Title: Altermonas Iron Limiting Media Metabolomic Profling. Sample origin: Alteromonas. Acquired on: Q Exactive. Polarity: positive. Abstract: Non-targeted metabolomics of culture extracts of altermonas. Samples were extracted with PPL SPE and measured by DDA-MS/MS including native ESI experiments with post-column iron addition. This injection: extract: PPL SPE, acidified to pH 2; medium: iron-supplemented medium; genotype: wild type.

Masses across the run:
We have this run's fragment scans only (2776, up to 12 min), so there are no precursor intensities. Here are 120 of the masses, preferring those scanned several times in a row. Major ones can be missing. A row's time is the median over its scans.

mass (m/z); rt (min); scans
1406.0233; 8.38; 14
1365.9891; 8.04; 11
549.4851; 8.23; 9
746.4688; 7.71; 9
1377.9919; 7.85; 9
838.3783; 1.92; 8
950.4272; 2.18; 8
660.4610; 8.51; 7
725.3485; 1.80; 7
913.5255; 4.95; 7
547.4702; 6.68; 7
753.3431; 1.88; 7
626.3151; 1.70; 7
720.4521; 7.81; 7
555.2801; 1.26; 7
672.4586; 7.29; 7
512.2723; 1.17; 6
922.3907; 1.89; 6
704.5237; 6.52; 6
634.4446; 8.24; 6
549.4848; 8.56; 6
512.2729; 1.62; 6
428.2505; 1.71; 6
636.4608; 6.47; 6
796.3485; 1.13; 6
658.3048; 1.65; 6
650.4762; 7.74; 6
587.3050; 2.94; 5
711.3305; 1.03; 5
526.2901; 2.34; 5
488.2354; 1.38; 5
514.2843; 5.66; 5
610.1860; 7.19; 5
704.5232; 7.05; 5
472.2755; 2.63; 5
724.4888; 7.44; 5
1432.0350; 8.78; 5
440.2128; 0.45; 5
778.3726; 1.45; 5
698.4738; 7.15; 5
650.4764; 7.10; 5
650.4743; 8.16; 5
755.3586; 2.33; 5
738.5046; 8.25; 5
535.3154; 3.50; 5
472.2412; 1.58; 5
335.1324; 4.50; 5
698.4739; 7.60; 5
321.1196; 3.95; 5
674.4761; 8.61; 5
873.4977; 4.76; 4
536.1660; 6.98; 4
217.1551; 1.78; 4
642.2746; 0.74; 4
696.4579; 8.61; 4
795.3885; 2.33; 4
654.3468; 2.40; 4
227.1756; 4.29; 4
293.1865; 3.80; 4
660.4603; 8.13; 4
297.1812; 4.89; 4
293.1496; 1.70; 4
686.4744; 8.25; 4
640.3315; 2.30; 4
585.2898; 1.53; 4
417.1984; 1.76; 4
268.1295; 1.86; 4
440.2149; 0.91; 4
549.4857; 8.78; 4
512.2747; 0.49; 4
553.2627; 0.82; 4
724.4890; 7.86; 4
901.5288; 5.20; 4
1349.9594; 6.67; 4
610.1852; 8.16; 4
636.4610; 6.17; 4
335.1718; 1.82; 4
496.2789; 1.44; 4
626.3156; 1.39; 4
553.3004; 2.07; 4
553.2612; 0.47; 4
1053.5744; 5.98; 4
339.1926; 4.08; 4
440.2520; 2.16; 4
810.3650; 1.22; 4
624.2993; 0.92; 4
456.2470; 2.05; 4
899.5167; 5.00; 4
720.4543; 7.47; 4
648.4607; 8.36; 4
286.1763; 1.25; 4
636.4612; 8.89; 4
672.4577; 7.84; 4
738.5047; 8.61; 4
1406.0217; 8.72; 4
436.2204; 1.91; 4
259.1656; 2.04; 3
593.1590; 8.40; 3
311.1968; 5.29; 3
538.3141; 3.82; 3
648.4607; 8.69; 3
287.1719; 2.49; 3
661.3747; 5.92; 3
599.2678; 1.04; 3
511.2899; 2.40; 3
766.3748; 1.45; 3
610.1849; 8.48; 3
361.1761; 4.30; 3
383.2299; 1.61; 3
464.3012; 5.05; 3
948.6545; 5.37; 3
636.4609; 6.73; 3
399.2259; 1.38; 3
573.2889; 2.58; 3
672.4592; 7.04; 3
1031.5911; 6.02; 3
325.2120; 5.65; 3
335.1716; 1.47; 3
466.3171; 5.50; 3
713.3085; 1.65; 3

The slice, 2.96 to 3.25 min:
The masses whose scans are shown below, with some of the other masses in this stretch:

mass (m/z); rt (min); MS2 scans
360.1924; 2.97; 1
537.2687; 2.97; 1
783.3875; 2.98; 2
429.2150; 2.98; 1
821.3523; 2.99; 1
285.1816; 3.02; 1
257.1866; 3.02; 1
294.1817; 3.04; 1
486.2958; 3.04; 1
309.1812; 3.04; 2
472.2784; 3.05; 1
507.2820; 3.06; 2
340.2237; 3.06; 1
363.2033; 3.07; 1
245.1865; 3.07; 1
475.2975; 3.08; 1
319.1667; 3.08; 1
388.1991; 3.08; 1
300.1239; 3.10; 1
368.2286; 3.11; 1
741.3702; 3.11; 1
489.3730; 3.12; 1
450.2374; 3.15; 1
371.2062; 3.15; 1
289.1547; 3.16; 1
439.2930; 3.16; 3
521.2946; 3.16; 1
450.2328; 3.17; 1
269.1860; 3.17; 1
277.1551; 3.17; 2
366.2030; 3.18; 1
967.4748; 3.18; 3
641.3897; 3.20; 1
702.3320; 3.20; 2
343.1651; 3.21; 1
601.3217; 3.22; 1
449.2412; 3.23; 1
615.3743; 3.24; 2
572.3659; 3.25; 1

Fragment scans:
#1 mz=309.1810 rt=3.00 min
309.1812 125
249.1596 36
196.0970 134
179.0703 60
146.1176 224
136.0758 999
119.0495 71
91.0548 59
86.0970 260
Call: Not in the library, but it fragments like H-Tyr-Leu-OH (CC(C)CC(NC(=O)C(N)Cc1ccc(O)cc1)C(=O)O) offset by +14.0157 = +CH2. Formula C16H24N2O4, [M+H]+. Suggests one more CH2 (methylated form or homolog). The link is tentative.
Fragment ions:
309.1812 = C16H25N2O4+ (precursor)
249.1596 = C14H21N2O2+ (C2H4O2 lost)
146.1176 = C7H16NO2+
136.0758 = C8H10NO+
119.0495 = C8H7O+
91.0548 = C7H7+
86.0970 = C5H12N+

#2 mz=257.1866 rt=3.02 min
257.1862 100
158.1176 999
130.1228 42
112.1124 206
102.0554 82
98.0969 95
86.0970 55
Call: Ion C13H25N2O3+, likely [M+H]+ of C13H24N2O3; structure open. Class: Carboxylic acids and derivatives.
Chance of each structure for C13H24N2O3 [M+H]+:
CC(C)CC(NC(C)C(=O)N1CCCC1)C(=O)O: 0.45
other: 0.55
Fragment ions:
257.1862 = C13H25N2O3+ (precursor)
158.1176 = C8H16NO2+ (C5H9NO lost)
130.1228 = C7H16NO+
112.1124 = C7H14N+
102.0554 = C4H8NO2+
98.0969 = C6H12N+
86.0970 = C5H12N+

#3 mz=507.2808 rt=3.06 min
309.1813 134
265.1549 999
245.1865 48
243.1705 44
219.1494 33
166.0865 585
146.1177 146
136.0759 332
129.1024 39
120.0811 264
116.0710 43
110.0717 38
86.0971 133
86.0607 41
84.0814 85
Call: Tentative composition C25H39N4O7+. This scan alone may not settle the call.
Fragment ions:
309.1813 = C16H25N2O4+
265.1549 = C14H21N2O3+
245.1865 = C12H25N2O3+
243.1705 = C12H23N2O3+
166.0865 = C9H12NO2+
146.1177 = C7H16NO2+
136.0759 = C8H10NO+
120.0811 = C8H10N+
116.0710 = C5H10NO2+
86.0971 = C5H12N+
86.0607 = C4H8NO+
84.0814 = C5H10N+

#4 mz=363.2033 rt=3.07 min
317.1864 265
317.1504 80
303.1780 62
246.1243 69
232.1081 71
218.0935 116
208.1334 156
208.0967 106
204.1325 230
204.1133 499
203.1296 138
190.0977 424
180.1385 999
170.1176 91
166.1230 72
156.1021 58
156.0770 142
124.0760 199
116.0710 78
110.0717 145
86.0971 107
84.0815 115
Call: Small ions: 170.1176 C9H16NO2+, 166.1230 C10H16NO+, 156.1021 C8H14NO2+, 156.0770 C6H10N3O2+, 124.0760 C7H10NO+, 116.0710 C5H10NO2+, 86.0971 C5H12N+, 84.0815 C5H10N+. Candidate ion formulas, none certain: C18H27N4O4+ 0.31.

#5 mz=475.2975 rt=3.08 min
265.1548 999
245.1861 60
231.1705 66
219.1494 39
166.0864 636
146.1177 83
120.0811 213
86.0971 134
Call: Small ions: 146.1177 C7H16NO2+, 120.0811 C8H10N+, 86.0971 C5H12N+. Often a marker: 120.0811 (phenylalanine immonium); isomers are possible.

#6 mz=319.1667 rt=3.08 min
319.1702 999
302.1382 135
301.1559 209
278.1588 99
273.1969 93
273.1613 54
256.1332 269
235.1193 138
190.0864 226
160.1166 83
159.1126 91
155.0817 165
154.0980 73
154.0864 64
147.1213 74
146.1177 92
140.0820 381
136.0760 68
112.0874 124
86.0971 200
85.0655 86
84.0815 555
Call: Neutral losses: H2O to 301.1559. Small ions: 155.0817 C7H11N2O2+, 154.0864 C8H12NO2+, 146.1177 C7H16NO2+, 136.0760 C8H10NO+, 86.0971 C5H12N+, 85.0655 C5H9O+, 84.0815 C5H10N+. Often a marker: 86.0971 (leucine or isoleucine immonium), 84.0815 (lysine or pipecolate immonium); isomers are possible.

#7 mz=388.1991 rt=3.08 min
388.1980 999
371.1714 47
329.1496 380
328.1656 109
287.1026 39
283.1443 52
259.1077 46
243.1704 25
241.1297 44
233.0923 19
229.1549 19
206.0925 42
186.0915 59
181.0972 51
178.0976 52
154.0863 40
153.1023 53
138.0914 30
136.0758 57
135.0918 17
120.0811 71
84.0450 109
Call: Ion C19H26N5O4+, likely [M+H]+ of C19H25N5O4; structure open. Class: Carboxylic acids and derivatives.
Fragment ions:
388.1980 = C19H26N5O4+ (precursor)
371.1714 = C19H23N4O4+ (NH3 lost)
329.1496 = C18H21N2O4+ (CH5N3 lost)
328.1656 = C18H22N3O3+ (CH4N2O lost)
287.1026 = C15H15N2O4+
283.1443 = C17H19N2O2+
259.1077 = C14H15N2O3+
241.1297 = C10H17N4O3+
233.0923 = C12H13N2O3+
229.1549 = C11H21N2O3+
206.0925 = C10H12N3O2+
186.0915 = C12H12NO+
181.0972 = C9H13N2O2+
178.0976 = C9H12N3O+
154.0863 = C8H12NO2+
153.1023 = C8H13N2O+
138.0914 = C8H12NO+
136.0758 = C8H10NO+
135.0918 = C8H11N2+
120.0811 = C8H10N+
84.0450 = C4H6NO+

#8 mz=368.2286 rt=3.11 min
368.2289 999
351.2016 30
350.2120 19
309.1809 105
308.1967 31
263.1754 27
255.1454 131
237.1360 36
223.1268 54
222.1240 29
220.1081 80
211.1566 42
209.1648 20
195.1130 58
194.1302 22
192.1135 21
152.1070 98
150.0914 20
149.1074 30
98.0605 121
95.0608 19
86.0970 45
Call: Neutral losses: NH3 to 351.2016. Small ions: 152.1070 C9H14NO+, 150.0914 C9H12NO+, 149.1074 C9H13N2+, 98.0605 C5H8NO+, 95.0608 C5H7N2+, 86.0970 C5H12N+. Often a marker: 86.0970 (leucine or isoleucine immonium); isomers are possible. Candidate ion formulas, none certain: C17H30N5O4+ 0.40.

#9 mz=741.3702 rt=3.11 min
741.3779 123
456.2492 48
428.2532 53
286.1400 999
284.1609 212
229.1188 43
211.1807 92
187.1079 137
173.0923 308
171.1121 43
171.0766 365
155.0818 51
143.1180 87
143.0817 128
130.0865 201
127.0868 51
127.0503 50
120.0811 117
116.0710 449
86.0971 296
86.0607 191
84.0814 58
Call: Small ions: 173.0923 C7H13N2O3+, 171.0766 C7H11N2O3+, 155.0818 C7H11N2O2+, 143.1180 C7H15N2O+, 143.0817 C6H11N2O2+, 130.0865 C6H12NO2+, 127.0868 C6H11N2O+, 127.0503 C5H7N2O2+, 120.0811 C8H10N+, 116.0710 C5H10NO2+, 86.0971 C5H12N+, 86.0607 C4H8NO+, 84.0814 C5H10N+. Often a marker: 86.0971 (leucine or isoleucine immonium); isomers are possible.

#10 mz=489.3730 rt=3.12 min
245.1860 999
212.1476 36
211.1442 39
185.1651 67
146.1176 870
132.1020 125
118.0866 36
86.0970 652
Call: Candidate ion formulas, none certain: C26H53N2O4S+ 0.53. The first would be C26H52N2O4S as [M+H]+. If C26H53N2O4S+: peaks explained: 245.1860 C12H25N2O3+, 185.1651 C10H21N2O+, 146.1176 C7H16NO2+, 132.1020 C6H14NO2+, 86.0970 C5H12N+.

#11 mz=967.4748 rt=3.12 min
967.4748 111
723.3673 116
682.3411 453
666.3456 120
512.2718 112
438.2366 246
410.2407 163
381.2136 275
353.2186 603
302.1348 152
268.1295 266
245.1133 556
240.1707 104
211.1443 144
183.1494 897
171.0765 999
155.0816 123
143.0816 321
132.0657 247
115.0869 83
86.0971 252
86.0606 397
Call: Small ions: 171.0765 C7H11N2O3+, 155.0816 C7H11N2O2+, 143.0816 C6H11N2O2+, 132.0657 C5H10NO3+, 115.0869 C5H11N2O+, 86.0971 C5H12N+, 86.0606 C4H8NO+. Often a marker: 86.0971 (leucine or isoleucine immonium); isomers are possible.

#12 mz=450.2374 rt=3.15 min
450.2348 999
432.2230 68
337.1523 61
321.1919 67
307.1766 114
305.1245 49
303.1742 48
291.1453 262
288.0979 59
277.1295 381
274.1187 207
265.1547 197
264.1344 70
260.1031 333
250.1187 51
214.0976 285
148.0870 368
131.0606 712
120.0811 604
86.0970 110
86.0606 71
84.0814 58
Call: Small ions: 148.0870 C8H10N3+, 131.0606 C8H7N2+, 120.0811 C8H10N+, 86.0970 C5H12N+, 86.0606 C4H8NO+, 84.0814 C5H10N+. Often a marker: 120.0811 (phenylalanine immonium), 86.0970 (leucine or isoleucine immonium); isomers are possible. Candidate ion formulas, none certain: C24H33N3NaO4+ 0.12.

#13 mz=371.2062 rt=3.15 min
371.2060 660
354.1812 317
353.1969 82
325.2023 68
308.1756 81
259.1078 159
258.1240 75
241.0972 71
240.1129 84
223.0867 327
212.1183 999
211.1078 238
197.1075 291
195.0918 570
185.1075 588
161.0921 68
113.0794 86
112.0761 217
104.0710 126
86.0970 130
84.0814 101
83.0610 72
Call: Small ions: 161.0921 C6H13N2O3+, 112.0761 C6H10NO+, 104.0710 C4H10NO2+, 86.0970 C5H12N+, 84.0814 C5H10N+, 83.0610 C4H7N2+. Candidate ion formulas, none certain: C18H28N4NaO3+ 0.16.

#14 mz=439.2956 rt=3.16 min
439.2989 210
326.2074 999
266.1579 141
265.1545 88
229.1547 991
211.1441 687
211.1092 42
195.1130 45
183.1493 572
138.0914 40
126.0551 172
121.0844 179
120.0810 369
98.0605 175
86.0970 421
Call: Small ions: 126.0551 C6H8NO2+, 120.0810 C8H10N+, 98.0605 C5H8NO+, 86.0970 C5H12N+. Often a marker: 120.0810 (phenylalanine immonium), 86.0970 (leucine or isoleucine immonium); isomers are possible.

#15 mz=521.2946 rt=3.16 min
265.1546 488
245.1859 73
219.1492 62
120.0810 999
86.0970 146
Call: Small ions: 120.0810 C8H10N+, 86.0970 C5H12N+. Often a marker: 120.0810 (phenylalanine immonium); isomers are possible.

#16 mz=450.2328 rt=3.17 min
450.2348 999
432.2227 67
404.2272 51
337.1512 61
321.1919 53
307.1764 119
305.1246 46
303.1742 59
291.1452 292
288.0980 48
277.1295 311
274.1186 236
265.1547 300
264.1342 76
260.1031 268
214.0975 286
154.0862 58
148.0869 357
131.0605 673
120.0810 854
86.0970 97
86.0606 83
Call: Small ions: 154.0862 C8H12NO2+, 148.0869 C8H10N3+, 131.0605 C8H7N2+, 120.0810 C8H10N+, 86.0970 C5H12N+, 86.0606 C4H8NO+. Often a marker: 120.0810 (phenylalanine immonium); isomers are possible.

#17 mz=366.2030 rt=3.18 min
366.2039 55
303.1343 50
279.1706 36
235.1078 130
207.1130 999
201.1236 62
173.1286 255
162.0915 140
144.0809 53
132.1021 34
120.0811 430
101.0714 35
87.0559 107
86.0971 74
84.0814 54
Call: Ion C18H28N3O5+, likely [M+H]+ of C18H27N3O5; structure open.
Chance of each structure for C18H27N3O5 [M+H]+:
Ser-Phe-Leu, CC(C)CC(NC(=O)C(Cc1ccccc1)NC(=O)C(N)CO)C(=O)O: 0.20
Ser-Phe-Ile, CCC(C)C(NC(=O)C(Cc1ccccc1)NC(=O)C(N)CO)C(=O)O: 0.14
other: 0.66
Fragment ions:
366.2039 = C18H28N3O5+ (precursor)
303.1343 = C16H19N2O4+
235.1078 = C12H15N2O3+
207.1130 = C11H15N2O2+
201.1236 = C9H17N2O3+
173.1286 = C8H17N2O2+
162.0915 = C10H12NO+
144.0809 = C10H10N+
120.0811 = C8H10N+
87.0559 = C3H7N2O+
86.0971 = C5H12N+
84.0814 = C5H10N+

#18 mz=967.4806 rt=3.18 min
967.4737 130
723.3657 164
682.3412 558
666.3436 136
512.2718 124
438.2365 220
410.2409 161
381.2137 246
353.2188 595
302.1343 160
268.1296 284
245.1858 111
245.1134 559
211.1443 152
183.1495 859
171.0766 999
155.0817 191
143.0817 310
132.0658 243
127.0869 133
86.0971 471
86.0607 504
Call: Small ions: 171.0766 C7H11N2O3+, 155.0817 C7H11N2O2+, 143.0817 C6H11N2O2+, 132.0658 C5H10NO3+, 127.0869 C6H11N2O+, 86.0971 C5H12N+, 86.0607 C4H8NO+. Often a marker: 86.0971 (leucine or isoleucine immonium); isomers are possible.

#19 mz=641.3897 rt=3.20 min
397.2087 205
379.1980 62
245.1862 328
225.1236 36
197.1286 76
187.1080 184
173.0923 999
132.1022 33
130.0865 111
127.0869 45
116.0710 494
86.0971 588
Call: Small ions: 173.0923 C7H13N2O3+, 130.0865 C6H12NO2+, 116.0710 C5H10NO2+, 86.0971 C5H12N+. Often a marker: 86.0971 (leucine or isoleucine immonium); isomers are possible.

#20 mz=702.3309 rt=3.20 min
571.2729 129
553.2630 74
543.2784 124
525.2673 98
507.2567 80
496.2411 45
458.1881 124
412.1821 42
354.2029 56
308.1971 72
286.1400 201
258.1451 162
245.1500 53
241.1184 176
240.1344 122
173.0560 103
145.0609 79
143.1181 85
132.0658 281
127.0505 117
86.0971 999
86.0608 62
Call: Ion C29H48N7O13+, likely [M+H]+ of C29H47N7O13; structure open. Class: Carboxylic acids and derivatives.
Fragment ions:
571.2729 = C24H39N6O10+
308.1971 = C16H26N3O3+
286.1400 = C12H20N3O5+
258.1451 = C11H20N3O4+
245.1500 = C11H21N2O4+
241.1184 = C11H17N2O4+
240.1344 = C11H18N3O3+
173.0560 = C6H9N2O4+
145.0609 = C5H9N2O3+
143.1181 = C7H15N2O+
132.0658 = C5H10NO3+
127.0505 = C5H7N2O2+
86.0971 = C5H12N+
86.0608 = C4H8NO+

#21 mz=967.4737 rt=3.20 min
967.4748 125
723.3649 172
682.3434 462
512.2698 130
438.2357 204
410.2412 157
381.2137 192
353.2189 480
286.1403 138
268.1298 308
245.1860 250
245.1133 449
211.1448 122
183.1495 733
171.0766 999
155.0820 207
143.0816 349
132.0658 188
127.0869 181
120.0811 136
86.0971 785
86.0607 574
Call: Small ions: 171.0766 C7H11N2O3+, 155.0820 C7H11N2O2+, 143.0816 C6H11N2O2+, 132.0658 C5H10NO3+, 127.0869 C6H11N2O+, 120.0811 C8H10N+, 86.0971 C5H12N+, 86.0607 C4H8NO+. Often a marker: 86.0971 (leucine or isoleucine immonium); isomers are possible.

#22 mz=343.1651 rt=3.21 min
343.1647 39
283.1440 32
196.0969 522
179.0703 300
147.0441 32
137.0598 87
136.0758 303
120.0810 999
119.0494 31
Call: Ion C19H23N2O4+, likely [M+H]+ of C19H22N2O4; structure open. Class: Carboxylic acids and derivatives.
Chance of each structure for C19H22N2O4 [M+H]+:
COC(=O)C(Cc1ccc(O)cc1)NC(=O)C(N)Cc1ccccc1 (in silico): 0.19
other: 0.81
Fragment ions:
343.1647 = C19H23N2O4+ (precursor)
196.0969 = C10H14NO3+
179.0703 = C10H11O3+
137.0598 = C8H9O2+
136.0758 = C8H10NO+
120.0810 = C8H10N+

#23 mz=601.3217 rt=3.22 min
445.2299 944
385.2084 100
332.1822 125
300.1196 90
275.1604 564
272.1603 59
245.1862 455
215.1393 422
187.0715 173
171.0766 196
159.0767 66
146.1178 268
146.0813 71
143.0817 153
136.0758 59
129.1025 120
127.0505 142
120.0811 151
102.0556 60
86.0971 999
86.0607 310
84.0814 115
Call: Small ions: 171.0766 C7H11N2O3+, 159.0767 C6H11N2O3+, 146.1178 C7H16NO2+, 146.0813 C6H12NO3+, 143.0817 C6H11N2O2+, 136.0758 C8H10NO+, 129.1025 C6H13N2O+, 127.0505 C5H7N2O2+, 120.0811 C8H10N+, 102.0556 C4H8NO2+, 86.0971 C5H12N+, 86.0607 C4H8NO+, 84.0814 C5H10N+. Often a marker: 120.0811 (phenylalanine immonium), 86.0971 (leucine or isoleucine immonium); isomers are possible.

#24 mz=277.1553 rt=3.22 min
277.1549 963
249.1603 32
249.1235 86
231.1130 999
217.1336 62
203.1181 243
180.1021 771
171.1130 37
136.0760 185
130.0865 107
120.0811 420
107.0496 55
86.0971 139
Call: Tentative composition C15H21N2O3+.
Fragment ions:
277.1549 = C15H21N2O3+ (precursor)
249.1235 = C13H17N2O3+ (C2H4 lost)
231.1130 = C13H15N2O2+ (C2H6O lost)
217.1336 = C13H17N2O+ (C2H4O2 lost)
203.1181 = C12H15N2O+ (C3H6O2 lost)
180.1021 = C10H14NO2+ (C5H7NO lost)
136.0760 = C8H10NO+
130.0865 = C6H12NO2+
120.0811 = C8H10N+
107.0496 = C7H7O+
86.0971 = C5H12N+

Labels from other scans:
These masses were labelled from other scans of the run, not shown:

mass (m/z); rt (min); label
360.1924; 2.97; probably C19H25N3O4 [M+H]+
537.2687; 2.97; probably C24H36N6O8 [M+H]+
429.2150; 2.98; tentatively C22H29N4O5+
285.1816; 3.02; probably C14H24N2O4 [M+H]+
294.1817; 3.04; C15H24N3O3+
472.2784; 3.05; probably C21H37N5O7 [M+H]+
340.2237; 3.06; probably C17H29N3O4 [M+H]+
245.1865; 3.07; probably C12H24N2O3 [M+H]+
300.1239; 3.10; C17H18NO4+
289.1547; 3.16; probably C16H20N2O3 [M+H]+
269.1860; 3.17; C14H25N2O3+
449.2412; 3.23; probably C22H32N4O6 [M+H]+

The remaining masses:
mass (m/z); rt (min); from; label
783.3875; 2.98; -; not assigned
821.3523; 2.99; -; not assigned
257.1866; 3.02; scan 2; probably C13H24N2O3 [M+H]+
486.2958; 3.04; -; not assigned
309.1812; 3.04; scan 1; probably C16H24N2O4 [M+H]+
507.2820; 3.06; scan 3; tentatively C25H39N4O7+
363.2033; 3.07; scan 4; not assigned
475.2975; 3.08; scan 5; not assigned
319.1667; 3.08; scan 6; not assigned
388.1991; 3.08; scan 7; probably C19H25N5O4 [M+H]+
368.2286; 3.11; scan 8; not assigned
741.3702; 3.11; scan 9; not assigned
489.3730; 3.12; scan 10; not assigned
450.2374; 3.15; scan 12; not assigned
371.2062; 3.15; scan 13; not assigned
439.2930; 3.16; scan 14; not assigned
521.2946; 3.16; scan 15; not assigned
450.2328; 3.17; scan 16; not assigned
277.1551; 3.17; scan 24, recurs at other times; tentatively C15H21N2O3+ (perhaps background, or a peak's tail)
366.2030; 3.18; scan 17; probably C18H27N3O5 [M+H]+
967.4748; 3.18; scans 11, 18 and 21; not assigned
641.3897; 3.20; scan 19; not assigned
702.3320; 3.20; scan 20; probably C29H47N7O13 [M+H]+
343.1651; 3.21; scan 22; probably C19H22N2O4 [M+H]+
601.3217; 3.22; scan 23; not assigned
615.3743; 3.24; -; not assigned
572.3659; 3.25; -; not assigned